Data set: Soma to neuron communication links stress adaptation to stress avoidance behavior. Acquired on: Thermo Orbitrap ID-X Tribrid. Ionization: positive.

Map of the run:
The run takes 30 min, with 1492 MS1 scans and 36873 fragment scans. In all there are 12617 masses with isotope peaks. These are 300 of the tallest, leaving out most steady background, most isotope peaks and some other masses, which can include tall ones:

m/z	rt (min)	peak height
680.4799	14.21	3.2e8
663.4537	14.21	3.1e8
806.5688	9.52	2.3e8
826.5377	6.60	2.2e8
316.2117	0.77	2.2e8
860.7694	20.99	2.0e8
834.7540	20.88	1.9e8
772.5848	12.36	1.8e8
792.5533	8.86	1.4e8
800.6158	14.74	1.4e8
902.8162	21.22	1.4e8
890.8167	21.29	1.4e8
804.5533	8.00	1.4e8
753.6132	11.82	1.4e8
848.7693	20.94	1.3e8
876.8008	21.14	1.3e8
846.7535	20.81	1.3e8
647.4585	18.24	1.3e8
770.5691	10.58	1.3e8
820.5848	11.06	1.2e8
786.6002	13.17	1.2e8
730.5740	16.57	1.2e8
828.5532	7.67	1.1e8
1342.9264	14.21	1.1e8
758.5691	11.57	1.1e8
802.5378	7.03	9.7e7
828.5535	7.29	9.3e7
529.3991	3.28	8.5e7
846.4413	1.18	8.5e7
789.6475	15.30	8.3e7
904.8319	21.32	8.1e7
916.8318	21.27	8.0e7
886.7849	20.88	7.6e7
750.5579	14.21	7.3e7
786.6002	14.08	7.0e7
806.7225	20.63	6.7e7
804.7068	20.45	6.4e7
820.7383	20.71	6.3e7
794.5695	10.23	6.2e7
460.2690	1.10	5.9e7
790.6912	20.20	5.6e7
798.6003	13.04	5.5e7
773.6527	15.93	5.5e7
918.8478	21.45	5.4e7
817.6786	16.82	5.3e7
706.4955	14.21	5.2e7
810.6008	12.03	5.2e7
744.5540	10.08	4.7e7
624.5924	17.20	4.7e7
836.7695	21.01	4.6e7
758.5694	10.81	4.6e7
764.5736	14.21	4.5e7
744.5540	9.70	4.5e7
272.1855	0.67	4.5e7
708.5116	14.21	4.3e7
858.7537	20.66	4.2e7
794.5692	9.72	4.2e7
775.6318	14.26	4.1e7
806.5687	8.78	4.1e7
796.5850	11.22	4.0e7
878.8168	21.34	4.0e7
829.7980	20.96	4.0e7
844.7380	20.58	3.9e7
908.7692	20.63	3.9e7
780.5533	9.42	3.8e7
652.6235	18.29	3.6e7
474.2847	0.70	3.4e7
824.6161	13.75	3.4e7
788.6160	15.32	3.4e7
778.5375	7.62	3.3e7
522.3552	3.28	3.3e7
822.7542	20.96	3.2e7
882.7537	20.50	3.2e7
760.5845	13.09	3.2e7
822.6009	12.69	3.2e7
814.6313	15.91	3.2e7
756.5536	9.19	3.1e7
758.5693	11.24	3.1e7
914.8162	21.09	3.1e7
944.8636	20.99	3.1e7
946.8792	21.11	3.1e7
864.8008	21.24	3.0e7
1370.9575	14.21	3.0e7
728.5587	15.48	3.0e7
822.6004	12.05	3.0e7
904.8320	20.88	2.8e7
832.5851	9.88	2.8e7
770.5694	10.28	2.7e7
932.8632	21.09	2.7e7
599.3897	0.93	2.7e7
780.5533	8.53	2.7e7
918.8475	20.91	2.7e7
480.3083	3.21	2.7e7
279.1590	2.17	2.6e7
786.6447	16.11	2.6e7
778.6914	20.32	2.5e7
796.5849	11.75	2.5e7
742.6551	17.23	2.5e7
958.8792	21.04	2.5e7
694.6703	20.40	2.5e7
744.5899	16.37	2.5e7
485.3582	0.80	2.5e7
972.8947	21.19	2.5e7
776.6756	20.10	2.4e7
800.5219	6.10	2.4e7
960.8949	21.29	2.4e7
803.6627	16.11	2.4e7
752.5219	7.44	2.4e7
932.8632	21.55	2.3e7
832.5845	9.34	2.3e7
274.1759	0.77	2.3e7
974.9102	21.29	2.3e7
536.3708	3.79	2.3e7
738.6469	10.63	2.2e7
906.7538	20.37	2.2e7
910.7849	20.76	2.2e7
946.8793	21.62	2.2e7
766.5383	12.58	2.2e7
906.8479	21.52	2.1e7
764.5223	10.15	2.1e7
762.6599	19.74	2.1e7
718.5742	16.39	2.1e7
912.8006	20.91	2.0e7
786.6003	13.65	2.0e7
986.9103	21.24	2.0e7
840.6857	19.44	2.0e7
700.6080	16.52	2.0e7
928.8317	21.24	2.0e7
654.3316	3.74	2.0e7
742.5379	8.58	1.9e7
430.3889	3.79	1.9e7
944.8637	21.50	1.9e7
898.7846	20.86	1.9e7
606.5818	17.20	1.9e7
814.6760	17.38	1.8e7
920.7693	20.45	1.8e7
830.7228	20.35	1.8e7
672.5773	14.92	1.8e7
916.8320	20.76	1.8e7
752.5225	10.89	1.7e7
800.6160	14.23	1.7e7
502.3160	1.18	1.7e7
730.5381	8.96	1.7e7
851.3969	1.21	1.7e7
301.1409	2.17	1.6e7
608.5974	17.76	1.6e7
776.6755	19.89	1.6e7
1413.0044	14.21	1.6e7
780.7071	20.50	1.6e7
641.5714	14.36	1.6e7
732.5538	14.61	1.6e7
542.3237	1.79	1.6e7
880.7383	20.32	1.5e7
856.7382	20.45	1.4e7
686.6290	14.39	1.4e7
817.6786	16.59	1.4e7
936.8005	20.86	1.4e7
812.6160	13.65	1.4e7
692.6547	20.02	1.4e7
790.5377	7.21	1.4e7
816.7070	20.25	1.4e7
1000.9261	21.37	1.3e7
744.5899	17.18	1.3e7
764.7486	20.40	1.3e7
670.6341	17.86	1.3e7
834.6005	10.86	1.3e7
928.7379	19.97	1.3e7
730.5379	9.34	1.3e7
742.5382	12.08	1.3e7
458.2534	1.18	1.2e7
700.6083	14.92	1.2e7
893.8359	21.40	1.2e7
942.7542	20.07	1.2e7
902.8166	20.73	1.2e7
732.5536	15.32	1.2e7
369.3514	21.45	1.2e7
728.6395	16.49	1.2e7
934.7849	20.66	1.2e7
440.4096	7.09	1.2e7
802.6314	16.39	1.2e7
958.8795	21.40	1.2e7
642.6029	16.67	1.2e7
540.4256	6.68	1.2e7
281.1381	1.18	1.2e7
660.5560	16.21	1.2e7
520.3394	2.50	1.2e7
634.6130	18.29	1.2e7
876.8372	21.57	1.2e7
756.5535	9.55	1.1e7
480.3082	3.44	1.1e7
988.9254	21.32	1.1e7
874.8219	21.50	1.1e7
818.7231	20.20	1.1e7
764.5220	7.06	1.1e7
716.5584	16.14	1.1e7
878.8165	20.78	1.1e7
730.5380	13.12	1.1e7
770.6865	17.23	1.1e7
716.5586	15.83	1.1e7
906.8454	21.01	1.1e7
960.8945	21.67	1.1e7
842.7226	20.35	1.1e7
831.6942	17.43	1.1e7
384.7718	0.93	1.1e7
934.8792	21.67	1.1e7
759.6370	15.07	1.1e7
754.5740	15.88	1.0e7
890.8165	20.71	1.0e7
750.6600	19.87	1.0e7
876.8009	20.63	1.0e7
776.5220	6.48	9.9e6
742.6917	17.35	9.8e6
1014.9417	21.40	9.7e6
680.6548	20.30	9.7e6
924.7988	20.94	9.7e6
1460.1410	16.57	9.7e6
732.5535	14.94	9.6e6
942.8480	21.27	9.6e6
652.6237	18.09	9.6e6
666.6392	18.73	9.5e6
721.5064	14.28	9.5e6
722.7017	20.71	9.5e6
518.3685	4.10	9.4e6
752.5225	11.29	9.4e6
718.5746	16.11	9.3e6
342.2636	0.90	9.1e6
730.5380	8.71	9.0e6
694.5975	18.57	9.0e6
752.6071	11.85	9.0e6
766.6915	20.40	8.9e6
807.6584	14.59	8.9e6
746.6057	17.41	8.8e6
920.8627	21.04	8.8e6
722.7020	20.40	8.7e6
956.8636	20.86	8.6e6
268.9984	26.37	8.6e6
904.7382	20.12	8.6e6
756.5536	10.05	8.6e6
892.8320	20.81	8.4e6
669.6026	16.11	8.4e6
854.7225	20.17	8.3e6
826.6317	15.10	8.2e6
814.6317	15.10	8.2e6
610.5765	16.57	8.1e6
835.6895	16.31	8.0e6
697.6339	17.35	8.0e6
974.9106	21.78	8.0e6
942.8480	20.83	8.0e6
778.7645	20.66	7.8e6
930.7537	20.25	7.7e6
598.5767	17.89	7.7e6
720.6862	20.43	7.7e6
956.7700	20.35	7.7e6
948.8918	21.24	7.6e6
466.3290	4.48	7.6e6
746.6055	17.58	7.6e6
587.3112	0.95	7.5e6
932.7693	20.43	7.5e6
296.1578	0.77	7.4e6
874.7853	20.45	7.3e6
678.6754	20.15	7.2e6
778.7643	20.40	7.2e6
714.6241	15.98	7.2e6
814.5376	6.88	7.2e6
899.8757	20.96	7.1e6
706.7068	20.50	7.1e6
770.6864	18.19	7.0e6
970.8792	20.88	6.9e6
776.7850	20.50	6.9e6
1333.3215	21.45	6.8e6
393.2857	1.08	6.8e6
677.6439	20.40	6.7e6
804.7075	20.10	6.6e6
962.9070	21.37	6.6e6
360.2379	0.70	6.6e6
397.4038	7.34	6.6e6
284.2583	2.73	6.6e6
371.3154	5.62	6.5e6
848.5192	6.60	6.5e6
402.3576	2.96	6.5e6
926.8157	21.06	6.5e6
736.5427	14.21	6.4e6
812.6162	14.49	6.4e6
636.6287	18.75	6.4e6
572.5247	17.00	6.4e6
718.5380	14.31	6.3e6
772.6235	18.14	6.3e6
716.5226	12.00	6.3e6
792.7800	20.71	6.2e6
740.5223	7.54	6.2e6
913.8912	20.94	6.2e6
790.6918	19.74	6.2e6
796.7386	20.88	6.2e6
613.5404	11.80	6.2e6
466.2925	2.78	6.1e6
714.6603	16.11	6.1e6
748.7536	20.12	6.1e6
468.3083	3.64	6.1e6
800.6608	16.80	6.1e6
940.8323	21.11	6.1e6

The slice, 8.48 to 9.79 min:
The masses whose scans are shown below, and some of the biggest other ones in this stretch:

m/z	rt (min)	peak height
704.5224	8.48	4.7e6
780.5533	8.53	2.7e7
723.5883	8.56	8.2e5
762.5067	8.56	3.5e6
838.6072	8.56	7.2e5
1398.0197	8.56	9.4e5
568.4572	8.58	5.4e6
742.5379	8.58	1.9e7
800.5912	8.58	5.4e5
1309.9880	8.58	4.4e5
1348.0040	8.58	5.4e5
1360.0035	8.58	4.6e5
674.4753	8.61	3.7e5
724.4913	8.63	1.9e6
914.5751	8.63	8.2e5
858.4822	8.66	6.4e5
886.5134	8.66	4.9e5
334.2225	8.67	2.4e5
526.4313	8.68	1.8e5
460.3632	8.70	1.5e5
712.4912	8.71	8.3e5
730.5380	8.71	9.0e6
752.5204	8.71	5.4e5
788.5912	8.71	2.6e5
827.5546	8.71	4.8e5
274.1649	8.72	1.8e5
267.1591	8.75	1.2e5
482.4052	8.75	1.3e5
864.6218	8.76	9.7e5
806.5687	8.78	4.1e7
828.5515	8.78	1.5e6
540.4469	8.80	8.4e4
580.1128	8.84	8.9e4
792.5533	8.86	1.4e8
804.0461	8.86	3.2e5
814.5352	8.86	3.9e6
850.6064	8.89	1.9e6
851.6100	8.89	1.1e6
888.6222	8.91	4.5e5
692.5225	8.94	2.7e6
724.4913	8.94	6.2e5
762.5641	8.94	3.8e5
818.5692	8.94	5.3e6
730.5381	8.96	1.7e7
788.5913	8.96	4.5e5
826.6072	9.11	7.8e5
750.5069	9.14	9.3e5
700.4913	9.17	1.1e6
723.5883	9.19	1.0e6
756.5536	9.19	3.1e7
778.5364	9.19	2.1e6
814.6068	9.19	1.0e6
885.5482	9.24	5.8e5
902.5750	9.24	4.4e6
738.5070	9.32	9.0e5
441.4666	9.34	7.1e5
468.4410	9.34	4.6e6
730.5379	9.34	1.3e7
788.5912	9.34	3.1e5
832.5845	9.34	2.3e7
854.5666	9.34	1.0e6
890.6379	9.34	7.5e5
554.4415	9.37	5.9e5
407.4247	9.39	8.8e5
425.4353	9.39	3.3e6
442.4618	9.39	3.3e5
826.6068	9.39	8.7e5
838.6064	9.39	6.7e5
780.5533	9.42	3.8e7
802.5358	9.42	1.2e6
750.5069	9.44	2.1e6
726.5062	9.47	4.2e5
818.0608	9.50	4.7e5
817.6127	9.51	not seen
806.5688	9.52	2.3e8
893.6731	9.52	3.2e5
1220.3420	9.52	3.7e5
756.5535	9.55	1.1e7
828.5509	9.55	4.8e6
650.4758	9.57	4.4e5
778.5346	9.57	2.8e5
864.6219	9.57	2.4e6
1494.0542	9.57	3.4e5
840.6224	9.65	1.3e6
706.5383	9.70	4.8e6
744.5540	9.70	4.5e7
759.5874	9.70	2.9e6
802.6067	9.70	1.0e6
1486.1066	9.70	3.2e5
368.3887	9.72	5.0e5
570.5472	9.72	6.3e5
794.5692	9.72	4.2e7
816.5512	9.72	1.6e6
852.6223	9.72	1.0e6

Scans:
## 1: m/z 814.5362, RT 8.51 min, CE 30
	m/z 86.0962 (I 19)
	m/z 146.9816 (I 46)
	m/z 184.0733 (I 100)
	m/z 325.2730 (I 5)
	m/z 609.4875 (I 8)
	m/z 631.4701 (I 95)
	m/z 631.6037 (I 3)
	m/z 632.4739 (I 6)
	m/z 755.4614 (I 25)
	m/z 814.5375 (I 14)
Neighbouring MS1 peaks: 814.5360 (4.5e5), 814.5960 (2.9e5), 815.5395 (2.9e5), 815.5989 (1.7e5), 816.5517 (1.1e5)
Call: Composition C45H78NNaO8P+; not identified further.
Assigned peaks:
m/z 86.0962 C5H12N+
m/z 146.9816 C2H5NaO4P+
m/z 325.2730 C20H37O3+
m/z 609.4875 C40H65O4+
m/z 755.4614 C42H69NaO8P+ (loss of C3H9N)
m/z 814.5375 C45H78NNaO8P+ (precursor)

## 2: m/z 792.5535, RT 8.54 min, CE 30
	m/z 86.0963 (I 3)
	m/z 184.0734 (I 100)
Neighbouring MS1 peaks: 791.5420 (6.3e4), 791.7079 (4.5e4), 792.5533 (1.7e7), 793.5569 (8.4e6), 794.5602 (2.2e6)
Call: Tentative composition C45H79NO8P+.
Assigned peaks:
m/z 184.0734 C5H15NO4P+

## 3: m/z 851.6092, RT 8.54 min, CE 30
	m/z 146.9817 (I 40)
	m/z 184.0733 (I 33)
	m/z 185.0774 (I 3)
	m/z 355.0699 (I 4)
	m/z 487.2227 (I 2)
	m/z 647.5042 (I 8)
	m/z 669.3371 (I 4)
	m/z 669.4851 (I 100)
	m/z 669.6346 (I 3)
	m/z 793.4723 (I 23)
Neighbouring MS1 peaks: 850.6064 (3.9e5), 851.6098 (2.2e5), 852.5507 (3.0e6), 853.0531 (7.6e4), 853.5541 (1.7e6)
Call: Tentative composition C44H88N2O11P+. This ion alone may not settle the call.

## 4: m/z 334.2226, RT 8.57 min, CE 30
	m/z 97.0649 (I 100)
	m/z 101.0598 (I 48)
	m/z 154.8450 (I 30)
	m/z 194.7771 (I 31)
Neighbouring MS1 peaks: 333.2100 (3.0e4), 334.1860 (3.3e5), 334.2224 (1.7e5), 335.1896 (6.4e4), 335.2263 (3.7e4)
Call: Tentative composition C16H32NO6+. The spectrum may be mixed.
Assigned peaks:
m/z 97.0649 C6H9O+
m/z 101.0598 C5H9O2+

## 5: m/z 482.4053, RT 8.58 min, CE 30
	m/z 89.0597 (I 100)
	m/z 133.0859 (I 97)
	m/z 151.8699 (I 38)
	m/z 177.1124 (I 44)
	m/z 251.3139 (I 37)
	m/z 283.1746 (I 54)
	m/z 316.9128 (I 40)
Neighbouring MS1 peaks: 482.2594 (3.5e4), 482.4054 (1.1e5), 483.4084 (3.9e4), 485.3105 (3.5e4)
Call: Tentatively CCCCCCCCCCCCCOCCOCCOCCOCCOCCOCCO or a related isomer (C25H52O7, [M+NH4]+). Class: Organooxygen compounds.
Assigned peaks:
m/z 283.1746 C12H27O7+
Structure candidates for C25H52O7 [M+NH4]+, most likely first:
CCCCCCCCCCCCCOCCOCCOCCOCCOCCOCCO: 44%
none of these: 56%

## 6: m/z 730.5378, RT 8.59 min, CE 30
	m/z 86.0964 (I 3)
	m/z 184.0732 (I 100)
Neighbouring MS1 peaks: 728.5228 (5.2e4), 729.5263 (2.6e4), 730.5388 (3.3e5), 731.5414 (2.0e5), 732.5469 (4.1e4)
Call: Lipid: PC 32:2 (C40H76NO8P, [M+H]+). Sum composition; the individual chains are not resolved.
Assigned peaks:
m/z 184.0732 C5H15NO4P+

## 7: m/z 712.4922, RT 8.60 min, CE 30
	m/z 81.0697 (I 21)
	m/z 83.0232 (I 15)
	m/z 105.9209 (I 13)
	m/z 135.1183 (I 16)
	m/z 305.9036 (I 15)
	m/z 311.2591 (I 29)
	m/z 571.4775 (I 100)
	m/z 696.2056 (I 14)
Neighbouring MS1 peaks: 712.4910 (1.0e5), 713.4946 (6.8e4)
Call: Composition C39H71NO8P+; not identified further. A better scan would help confirm this.

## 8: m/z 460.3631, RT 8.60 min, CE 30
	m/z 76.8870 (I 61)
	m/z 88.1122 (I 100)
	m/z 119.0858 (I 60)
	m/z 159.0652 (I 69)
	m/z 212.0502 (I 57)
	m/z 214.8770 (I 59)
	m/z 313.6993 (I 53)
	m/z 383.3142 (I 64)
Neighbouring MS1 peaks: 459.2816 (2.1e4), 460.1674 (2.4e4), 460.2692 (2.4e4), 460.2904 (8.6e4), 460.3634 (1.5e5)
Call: Tentative composition C25H50NO6+.
Assigned peaks:
m/z 119.0858 C9H11+
m/z 159.0652 C7H11O4+
m/z 383.3142 C23H43O4+ (loss of C2H7NO2)

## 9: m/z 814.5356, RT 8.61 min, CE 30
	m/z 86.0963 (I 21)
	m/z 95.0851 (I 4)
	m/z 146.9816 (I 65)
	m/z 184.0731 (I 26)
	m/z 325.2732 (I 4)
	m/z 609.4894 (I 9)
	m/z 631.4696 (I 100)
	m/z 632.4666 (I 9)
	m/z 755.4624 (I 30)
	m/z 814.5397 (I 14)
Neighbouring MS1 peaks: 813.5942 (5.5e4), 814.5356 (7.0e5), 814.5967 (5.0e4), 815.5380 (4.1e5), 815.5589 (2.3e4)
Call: Likely formula C45H78NO8P ([M+Na]+, ion C45H78NNaO8P+).
Assigned peaks:
m/z 86.0963 C5H12N+
m/z 146.9816 C2H5NaO4P+
m/z 755.4624 C42H69NaO8P+ (loss of C3H9N)
m/z 814.5397 C45H78NNaO8P+ (precursor)

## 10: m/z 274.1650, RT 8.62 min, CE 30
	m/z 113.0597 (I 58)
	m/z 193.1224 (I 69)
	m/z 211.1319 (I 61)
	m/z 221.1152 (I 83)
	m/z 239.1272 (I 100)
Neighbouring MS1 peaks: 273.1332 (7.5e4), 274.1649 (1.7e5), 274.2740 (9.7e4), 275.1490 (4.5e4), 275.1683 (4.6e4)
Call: Tentative composition C13H24NO5+.
Assigned peaks:
m/z 113.0597 C6H9O2+
m/z 193.1224 C12H17O2+
m/z 211.1319 C12H19O3+ (loss of CH5NO2)
m/z 239.1272 C13H19O4+ (loss of H2O + NH3)

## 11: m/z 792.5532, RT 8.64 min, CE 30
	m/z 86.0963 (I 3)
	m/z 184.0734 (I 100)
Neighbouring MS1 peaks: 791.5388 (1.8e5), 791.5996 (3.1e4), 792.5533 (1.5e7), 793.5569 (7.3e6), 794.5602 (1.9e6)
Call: Comes out with scan 9, and together they fit one molecule, C45H78NO8P, as [M+Na]+ there and [M+H]+ here. So this ion is probably C45H79NO8P+.
Assigned peaks:
m/z 184.0734 C5H15NO4P+

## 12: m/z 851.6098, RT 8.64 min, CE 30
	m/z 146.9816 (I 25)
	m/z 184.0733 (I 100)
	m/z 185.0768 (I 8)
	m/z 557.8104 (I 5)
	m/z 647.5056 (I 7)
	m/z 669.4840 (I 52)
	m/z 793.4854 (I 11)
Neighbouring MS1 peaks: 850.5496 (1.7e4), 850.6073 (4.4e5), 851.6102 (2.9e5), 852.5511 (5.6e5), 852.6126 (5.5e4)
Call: Tentative composition C44H88N2O11P+. This ion alone may not settle the call.
Assigned peaks:
m/z 184.0733 C5H15NO4P+

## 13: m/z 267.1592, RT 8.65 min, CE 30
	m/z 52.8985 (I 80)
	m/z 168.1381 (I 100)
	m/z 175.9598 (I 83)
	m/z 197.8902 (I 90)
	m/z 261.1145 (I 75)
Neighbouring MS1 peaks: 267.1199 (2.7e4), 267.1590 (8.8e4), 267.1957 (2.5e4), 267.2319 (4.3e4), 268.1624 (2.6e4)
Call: Tentative composition C15H23O4+. A better scan would help confirm this. Some main peaks are unassigned, so the spectrum may be mixed. The spectrum may be mixed.

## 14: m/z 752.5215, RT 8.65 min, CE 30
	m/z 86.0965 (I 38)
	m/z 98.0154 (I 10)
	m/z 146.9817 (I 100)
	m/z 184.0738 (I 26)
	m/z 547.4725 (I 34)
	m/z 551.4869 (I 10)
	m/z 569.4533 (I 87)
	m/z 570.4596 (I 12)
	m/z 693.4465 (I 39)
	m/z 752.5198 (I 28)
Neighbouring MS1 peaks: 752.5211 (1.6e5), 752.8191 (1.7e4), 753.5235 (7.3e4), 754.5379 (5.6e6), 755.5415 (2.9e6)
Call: Likely formula C40H76NO8P ([M+Na]+, ion C40H76NNaO8P+).
Assigned peaks:
m/z 86.0965 C5H12N+
m/z 146.9817 C2H5NaO4P+
m/z 547.4725 C35H63O4+
m/z 693.4465 C37H67NaO8P+ (loss of C3H9N)
m/z 752.5198 C40H76NNaO8P+ (precursor)

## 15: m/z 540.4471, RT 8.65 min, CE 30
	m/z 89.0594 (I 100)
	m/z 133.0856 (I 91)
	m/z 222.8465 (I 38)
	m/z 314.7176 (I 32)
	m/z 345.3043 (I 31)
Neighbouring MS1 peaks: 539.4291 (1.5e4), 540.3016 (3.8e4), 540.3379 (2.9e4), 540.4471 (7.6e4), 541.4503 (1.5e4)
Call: Likely formula C28H58O8 ([M+NH4]+, ion C28H62NO8+). The spectrum may be mixed.
Structure candidates for C28H58O8 [M+NH4]+, most likely first:
CCCCCCCCCCCCCCOCCOCCOCCOCCOCCOCCOCCO: 37%
none of these: 63%

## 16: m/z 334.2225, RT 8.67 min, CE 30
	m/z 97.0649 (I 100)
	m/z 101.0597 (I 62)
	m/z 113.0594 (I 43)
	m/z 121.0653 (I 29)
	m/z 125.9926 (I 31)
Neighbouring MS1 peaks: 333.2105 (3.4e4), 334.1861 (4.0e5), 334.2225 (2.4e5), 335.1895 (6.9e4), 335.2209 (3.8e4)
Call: Tentative composition C16H32NO6+. The spectrum may be mixed.
Assigned peaks:
m/z 97.0649 C6H9O+
m/z 101.0597 C5H9O2+
m/z 113.0594 C6H9O2+
m/z 121.0653 C8H9O+

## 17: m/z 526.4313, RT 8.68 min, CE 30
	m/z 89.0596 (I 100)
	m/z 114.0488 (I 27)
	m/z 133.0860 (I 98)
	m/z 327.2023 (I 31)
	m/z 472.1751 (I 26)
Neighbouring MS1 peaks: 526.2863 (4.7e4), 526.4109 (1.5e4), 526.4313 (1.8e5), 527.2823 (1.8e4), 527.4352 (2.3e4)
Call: Tentatively CCCCCCCCCCCCCOCCOCCOCCOCCOCCOCCOCCO or a related isomer (C27H56O8, [M+NH4]+). Class: Organooxygen compounds.
Structure candidates for C27H56O8 [M+NH4]+, most likely first:
CCCCCCCCCCCCCOCCOCCOCCOCCOCCOCCOCCO: 10%
none of these: 90%

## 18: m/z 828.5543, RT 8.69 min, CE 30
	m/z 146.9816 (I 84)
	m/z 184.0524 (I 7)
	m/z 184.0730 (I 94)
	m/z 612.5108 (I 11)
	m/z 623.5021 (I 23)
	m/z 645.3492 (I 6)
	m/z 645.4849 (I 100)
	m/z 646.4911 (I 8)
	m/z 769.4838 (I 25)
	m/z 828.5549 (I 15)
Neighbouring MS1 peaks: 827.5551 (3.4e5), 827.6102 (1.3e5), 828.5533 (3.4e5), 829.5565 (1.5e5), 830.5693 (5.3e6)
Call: Composition C46H80NNaO8P+; not identified further. Class: Glycerophospholipids.
Assigned peaks:
m/z 146.9816 C2H5NaO4P+
m/z 623.5021 C41H67O4+
m/z 828.5549 C46H80NNaO8P+ (precursor)

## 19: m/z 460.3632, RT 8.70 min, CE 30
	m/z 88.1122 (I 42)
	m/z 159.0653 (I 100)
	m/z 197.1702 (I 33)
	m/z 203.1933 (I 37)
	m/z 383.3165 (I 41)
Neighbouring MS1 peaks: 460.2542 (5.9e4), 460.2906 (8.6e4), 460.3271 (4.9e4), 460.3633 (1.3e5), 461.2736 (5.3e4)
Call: Tentative composition C25H50NO6+. Class: Glycerolipids. The spectrum may be mixed.
Assigned peaks:
m/z 159.0653 C7H11O4+

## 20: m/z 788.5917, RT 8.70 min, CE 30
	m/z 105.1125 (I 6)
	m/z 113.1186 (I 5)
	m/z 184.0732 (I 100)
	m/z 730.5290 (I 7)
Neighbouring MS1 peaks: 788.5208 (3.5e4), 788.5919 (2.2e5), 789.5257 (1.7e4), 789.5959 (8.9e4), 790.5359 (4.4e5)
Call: Tentative composition C42H83N3O8P+. This ion alone may not settle the call.
Assigned peaks:
m/z 184.0732 C5H15NO4P+

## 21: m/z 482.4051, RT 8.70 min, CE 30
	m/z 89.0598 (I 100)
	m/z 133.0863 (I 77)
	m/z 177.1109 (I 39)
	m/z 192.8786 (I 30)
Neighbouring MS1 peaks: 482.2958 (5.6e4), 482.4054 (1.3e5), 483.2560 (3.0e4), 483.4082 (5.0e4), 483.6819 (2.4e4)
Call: Likely formula C25H52O7 ([M+NH4]+, ion C25H56NO7+). A better scan would help confirm this.

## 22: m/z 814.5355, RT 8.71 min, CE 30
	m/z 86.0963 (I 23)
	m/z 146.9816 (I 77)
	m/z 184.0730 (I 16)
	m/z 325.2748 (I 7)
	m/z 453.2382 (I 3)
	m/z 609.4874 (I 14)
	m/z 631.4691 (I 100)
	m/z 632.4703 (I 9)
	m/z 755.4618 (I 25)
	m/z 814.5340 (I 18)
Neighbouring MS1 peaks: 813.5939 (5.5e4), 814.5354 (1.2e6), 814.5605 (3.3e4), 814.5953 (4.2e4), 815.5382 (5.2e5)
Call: Likely formula C45H78NO8P ([M+Na]+, ion C45H78NNaO8P+).
Assigned peaks:
m/z 86.0963 C5H12N+
m/z 146.9816 C2H5NaO4P+
m/z 609.4874 C40H65O4+
m/z 755.4618 C42H69NaO8P+ (loss of C3H9N)
m/z 814.5340 C45H78NNaO8P+ (precursor)

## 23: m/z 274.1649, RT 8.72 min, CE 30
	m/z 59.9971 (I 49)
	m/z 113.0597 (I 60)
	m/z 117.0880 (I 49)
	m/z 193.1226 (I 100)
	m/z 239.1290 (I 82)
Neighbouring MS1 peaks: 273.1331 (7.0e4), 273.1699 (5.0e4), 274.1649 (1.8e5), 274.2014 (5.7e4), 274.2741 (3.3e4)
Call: Tentative composition C13H24NO5+. A better scan would help confirm this.

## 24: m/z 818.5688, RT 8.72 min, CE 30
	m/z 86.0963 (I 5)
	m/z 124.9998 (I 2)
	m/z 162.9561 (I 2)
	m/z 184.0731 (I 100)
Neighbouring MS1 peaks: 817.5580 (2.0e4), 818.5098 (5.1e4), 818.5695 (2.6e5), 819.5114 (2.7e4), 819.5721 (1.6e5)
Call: Composition C47H81NO8P+; not identified further. Class: Glycerophospholipids.
Assigned peaks:
m/z 86.0963 C5H12N+
m/z 184.0731 C5H15NO4P+

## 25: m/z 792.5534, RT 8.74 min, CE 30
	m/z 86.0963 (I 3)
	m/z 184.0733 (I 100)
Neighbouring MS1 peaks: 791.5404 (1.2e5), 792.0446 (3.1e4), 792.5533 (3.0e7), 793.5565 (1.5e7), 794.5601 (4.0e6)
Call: Elutes with scan 9, and the two masses fit one molecule, C45H78NO8P, as [M+Na]+ there and [M+H]+ here. The ion is then C45H79NO8P+.
Assigned peaks:
m/z 184.0733 C5H15NO4P+

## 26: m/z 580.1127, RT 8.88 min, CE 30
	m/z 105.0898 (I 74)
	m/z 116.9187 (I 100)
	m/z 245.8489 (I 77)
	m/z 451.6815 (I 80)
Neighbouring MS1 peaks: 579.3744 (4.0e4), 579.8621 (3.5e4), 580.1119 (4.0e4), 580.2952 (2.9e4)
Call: Likely inorganic or metal-containing ion. The spectrum may be mixed.

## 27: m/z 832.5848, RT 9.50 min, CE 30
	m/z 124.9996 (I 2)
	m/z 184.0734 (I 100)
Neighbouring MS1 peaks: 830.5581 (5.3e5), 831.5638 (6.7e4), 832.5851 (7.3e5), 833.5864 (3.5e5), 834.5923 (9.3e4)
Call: Likely formula C48H82NO8P ([M+H]+, ion C48H83NO8P+). Class: Glycerophospholipids.
Assigned peaks:
m/z 184.0734 C5H15NO4P+

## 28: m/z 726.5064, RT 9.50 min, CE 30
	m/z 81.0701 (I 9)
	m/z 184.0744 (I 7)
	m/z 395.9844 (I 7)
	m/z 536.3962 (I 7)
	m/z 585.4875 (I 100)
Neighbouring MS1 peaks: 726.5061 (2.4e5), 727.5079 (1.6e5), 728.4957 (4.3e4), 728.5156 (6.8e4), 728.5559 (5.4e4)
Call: Composition C40H73NO8P+; not identified further. Class: Glycerophospholipids.
Assigned peaks:
m/z 81.0701 C6H9+
m/z 585.4875 C38H65O4+

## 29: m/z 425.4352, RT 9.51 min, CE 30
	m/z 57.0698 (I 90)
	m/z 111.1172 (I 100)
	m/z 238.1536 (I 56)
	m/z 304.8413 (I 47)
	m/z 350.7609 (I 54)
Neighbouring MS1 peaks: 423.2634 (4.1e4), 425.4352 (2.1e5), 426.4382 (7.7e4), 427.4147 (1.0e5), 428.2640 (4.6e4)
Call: Composition C28H57O2+; not identified further.
Assigned peaks:
m/z 57.0698 C4H9+
m/z 111.1172 C8H15+
Structure candidates for C28H56O2 [M+H]+, most likely first:
Myristyl myristate, CCCCCCCCCCCCCCOC(=O)CCCCCCCCCCCCC: 35%
hexyl docosanoate, CCCCCCCCCCCCCCCCCCCCCC(=O)OCCCCCC: 9%
ethyl hexacosanoate, CCCCCCCCCCCCCCCCCCCCCCCCCC(=O)OCC: 9%
8-methylnonyl octadecanoate, CCCCCCCCCCCCCCCCCC(=O)OCCCCCCCC(C)C: 4%
decyl octadecanoate, CCCCCCCCCCCCCCCCCC(=O)OCCCCCCCCCC: 4%
none of these: 39%

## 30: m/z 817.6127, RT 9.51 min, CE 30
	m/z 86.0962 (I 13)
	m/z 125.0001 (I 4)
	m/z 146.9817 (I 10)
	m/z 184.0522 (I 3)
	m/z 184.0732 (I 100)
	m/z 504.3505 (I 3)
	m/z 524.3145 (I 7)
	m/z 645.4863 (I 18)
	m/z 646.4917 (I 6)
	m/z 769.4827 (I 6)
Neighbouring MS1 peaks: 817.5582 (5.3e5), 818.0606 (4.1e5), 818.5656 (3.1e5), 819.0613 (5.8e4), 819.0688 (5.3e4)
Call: Tentative composition C45H87NO9P+. What was isolated is the M+1 isotope of that ion.

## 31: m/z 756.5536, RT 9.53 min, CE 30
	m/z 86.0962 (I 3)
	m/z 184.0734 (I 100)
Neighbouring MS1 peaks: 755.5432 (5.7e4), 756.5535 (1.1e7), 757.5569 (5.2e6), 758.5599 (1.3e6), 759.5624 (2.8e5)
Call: Likely formula C42H78NO8P ([M+H]+, ion C42H79NO8P+). Class: Glycerophospholipids.
Assigned peaks:
m/z 184.0734 C5H15NO4P+

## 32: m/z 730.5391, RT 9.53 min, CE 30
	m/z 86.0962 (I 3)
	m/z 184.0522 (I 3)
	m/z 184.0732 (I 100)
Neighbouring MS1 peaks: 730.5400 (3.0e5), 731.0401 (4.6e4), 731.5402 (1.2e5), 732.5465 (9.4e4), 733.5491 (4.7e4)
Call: [M+H]+ of PC 32:2, C40H76NO8P (rule-based lipid annotation).
Assigned peaks:
m/z 184.0732 C5H15NO4P+

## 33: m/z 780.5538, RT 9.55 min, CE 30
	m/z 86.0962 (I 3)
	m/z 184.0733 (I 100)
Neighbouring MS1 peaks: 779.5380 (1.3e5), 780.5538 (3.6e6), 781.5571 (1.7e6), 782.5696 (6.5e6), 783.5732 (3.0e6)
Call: Likely formula C44H78NO8P ([M+H]+, ion C44H79NO8P+).
Assigned peaks:
m/z 184.0733 C5H15NO4P+

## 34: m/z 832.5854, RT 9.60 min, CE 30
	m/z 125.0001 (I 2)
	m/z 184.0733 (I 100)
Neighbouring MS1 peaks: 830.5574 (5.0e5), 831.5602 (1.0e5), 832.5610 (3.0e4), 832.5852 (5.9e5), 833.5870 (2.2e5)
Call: Fragments are those of a phosphatidylcholine. Mass fits PC 40:7, C48H82NO8P, as [M+H]+.
Assigned peaks:
m/z 184.0733 C5H15NO4P+

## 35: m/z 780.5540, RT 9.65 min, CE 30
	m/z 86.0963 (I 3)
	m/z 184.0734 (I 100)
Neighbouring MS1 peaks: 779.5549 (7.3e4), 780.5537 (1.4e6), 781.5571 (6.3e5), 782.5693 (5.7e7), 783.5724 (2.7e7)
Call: Likely formula C44H78NO8P ([M+H]+, ion C44H79NO8P+).
Assigned peaks:
m/z 184.0734 C5H15NO4P+

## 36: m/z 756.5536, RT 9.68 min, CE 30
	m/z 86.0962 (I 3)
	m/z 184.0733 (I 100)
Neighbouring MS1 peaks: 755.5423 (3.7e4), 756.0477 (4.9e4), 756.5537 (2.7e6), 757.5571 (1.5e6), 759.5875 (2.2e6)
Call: Likely formula C42H78NO8P ([M+H]+, ion C42H79NO8P+).
Assigned peaks:
m/z 184.0733 C5H15NO4P+

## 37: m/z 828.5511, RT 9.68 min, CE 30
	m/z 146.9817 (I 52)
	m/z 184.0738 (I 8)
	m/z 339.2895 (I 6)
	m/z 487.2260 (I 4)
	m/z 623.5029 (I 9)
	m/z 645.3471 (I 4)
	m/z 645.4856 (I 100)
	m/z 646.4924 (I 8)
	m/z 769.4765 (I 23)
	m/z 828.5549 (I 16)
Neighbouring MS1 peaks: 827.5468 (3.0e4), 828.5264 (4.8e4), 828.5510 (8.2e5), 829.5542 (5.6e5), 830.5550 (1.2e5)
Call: Likely formula C46H80NO8P ([M+Na]+, ion C46H80NNaO8P+).
Assigned peaks:
m/z 146.9817 C2H5NaO4P+
m/z 339.2895 C21H39O3+
m/z 623.5029 C41H67O4+
m/z 646.4924 C37H70NNaO4P+
m/z 769.4765 C43H71NaO8P+ (loss of C3H9N)
m/z 828.5549 C46H80NNaO8P+ (precursor)

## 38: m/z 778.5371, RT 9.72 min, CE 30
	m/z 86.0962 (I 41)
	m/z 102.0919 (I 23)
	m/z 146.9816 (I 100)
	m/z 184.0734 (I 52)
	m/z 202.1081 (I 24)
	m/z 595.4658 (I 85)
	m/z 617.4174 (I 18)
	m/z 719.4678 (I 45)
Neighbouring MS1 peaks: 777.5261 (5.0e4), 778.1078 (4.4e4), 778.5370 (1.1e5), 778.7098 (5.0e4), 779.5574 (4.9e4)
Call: Likely formula C42H78NO8P ([M+Na]+, ion C42H78NNaO8P+).
Assigned peaks:
m/z 86.0962 C5H12N+
m/z 102.0919 C5H12NO+
m/z 146.9816 C2H5NaO4P+
m/z 617.4174 C33H62O8P+

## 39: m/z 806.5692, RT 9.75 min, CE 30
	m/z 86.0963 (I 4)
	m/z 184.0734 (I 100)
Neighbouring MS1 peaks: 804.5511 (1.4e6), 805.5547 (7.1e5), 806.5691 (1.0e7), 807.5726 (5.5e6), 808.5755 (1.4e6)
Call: Comes out with scan 37, and the two masses fit one molecule, C46H80NO8P, as [M+Na]+ there and [M+H]+ here. [M+H]+ of PC 38:6, C46H80NO8P.
Assigned peaks:
m/z 184.0734 C5H15NO4P+

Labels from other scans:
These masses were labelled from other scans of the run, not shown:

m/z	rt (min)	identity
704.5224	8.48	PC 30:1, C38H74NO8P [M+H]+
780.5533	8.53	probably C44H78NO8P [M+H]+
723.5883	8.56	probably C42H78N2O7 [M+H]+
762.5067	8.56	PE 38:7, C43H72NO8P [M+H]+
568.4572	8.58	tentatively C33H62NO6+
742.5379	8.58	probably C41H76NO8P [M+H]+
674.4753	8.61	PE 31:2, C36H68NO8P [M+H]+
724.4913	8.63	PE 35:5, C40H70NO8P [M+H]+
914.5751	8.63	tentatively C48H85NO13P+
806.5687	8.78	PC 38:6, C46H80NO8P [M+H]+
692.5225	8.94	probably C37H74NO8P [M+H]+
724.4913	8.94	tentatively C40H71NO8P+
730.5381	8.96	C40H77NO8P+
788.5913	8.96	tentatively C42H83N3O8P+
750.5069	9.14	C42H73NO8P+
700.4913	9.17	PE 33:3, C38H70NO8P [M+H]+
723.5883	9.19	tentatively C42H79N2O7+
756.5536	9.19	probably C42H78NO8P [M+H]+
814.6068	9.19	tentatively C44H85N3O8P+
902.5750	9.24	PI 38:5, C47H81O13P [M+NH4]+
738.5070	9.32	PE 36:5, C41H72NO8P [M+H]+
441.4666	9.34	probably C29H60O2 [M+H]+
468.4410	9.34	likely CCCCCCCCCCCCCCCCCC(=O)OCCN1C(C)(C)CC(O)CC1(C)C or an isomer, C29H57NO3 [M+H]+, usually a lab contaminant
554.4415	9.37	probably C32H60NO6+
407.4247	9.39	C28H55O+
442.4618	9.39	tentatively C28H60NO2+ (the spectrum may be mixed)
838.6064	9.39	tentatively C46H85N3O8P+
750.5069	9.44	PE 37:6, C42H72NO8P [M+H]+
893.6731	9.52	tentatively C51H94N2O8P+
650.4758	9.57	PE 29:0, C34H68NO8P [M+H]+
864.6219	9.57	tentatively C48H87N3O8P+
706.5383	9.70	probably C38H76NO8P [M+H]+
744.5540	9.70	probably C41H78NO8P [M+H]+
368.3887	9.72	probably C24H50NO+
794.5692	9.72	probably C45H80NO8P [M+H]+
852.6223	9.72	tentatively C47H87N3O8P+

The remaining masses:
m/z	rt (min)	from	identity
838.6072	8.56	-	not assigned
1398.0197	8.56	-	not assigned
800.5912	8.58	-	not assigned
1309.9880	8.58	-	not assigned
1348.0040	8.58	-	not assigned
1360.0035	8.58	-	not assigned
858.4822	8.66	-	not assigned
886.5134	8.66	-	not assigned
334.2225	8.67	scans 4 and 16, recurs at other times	tentatively C16H32NO6+ (the spectrum may be mixed) (perhaps background, or a peak's tail)
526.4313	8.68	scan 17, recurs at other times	tentatively CCCCCCCCCCCCCOCCOCCOCCOCCOCCOCCOCCO or an isomer, C27H56O8 [M+NH4]+, usually a lab contaminant (perhaps background, or a peak's tail)
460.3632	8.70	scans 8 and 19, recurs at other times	tentatively C25H50NO6+ (perhaps background, or a peak's tail)
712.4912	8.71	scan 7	probably C39H71NO8P+
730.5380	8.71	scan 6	PC 32:2, C40H76NO8P [M+H]+
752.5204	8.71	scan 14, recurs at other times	probably C40H76NO8P [M+Na]+ (perhaps background, or a peak's tail)
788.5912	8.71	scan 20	tentatively C42H83N3O8P+
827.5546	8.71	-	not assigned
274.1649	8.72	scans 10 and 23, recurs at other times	tentatively C13H24NO5+ (perhaps background, or a peak's tail)
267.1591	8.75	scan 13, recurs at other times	tentatively C15H23O4+ (the spectrum may be mixed) (perhaps background, or a peak's tail)
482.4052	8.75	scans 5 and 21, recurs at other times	tentatively CCCCCCCCCCCCCOCCOCCOCCOCCOCCOCCO or an isomer, C25H52O7 [M+NH4]+, usually a lab contaminant (perhaps background, or a peak's tail)
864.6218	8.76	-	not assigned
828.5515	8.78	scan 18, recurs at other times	C46H80NNaO8P+ (perhaps background, or a peak's tail)
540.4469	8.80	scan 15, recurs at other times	probably C28H58O8 [M+NH4]+ (the spectrum may be mixed) (perhaps background, or a peak's tail)
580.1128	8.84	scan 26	probably an inorganic or metal-containing ion
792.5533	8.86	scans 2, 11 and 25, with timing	probably [M+H]+ of the molecule that gives 814.5352 (C45H78NO8P)
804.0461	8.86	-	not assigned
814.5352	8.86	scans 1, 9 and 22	probably C45H78NO8P [M+Na]+
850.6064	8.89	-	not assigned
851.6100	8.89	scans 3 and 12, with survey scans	probably an isotope peak of 850.6064, and not the ion that its scan alone suggests
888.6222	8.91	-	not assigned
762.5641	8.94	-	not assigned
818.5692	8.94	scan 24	C47H81NO8P+
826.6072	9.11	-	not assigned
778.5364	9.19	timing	probably [M+Na]+ of the molecule that gives 756.5536 (C42H78NO8P)
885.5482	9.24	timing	probably [M+H]+ of the molecule that gives 902.5750 (PI 38:5)
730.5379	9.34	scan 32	PC 32:2, C40H76NO8P [M+H]+
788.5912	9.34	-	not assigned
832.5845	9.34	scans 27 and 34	PC 40:7, C48H82NO8P [M+H]+
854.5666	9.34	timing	probably [M+Na]+ of the molecule that gives 832.5845 (PC 40:7)
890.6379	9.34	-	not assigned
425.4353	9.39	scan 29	C28H57O2+
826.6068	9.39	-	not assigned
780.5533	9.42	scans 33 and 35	probably C44H78NO8P [M+H]+
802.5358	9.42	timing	probably [M+Na]+ of the molecule that gives 780.5533 (C44H78NO8P)
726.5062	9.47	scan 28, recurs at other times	C40H73NO8P+ (perhaps background, or a peak's tail)
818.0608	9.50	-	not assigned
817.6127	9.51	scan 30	perhaps an isotope peak of C45H87NO9P+ (not in the survey scan, so doubtful)
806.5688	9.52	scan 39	PC 38:6, C46H80NO8P [M+H]+
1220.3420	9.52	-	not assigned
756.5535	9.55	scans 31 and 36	probably C42H78NO8P [M+H]+
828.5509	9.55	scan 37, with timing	probably [M+Na]+ of the molecule that gives 806.5688 (PC 38:6)
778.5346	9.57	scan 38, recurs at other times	probably C42H78NO8P [M+Na]+ (perhaps background, or a peak's tail)
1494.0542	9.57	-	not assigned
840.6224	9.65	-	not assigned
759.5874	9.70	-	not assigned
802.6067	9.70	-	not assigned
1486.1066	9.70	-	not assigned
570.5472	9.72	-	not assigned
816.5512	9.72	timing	probably [M+Na]+ of the molecule that gives 794.5692 (C45H80NO8P)

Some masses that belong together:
- At 8.86 min, 2 masses probably come from one molecule, C45H78NO8P: 814.5352 [M+Na]+ and 792.5533 [M+H]+.
- At 9.19 min, 2 masses probably come from one molecule, C42H78NO8P: 756.5536 [M+H]+ and 778.5364 [M+Na]+.
- At 9.24 min, 2 masses probably come from one molecule, PI 38:5 (C47H81O13P): 902.5750 [M+NH4]+ and 885.5482 [M+H]+.
- At 9.34 min, 2 masses probably come from one molecule, PC 40:7 (C48H82NO8P): 832.5845 [M+H]+ and 854.5666 [M+Na]+.
- At 9.42 min, 2 masses probably come from one molecule, C44H78NO8P: 780.5533 [M+H]+ and 802.5358 [M+Na]+.
- At 9.52 min, 2 masses probably come from one molecule, PC 38:6 (C46H80NO8P): 806.5688 [M+H]+ and 828.5509 [M+Na]+.
- At 9.72 min, 2 masses probably come from one molecule, C45H80NO8P: 794.5692 [M+H]+ and 816.5512 [M+Na]+.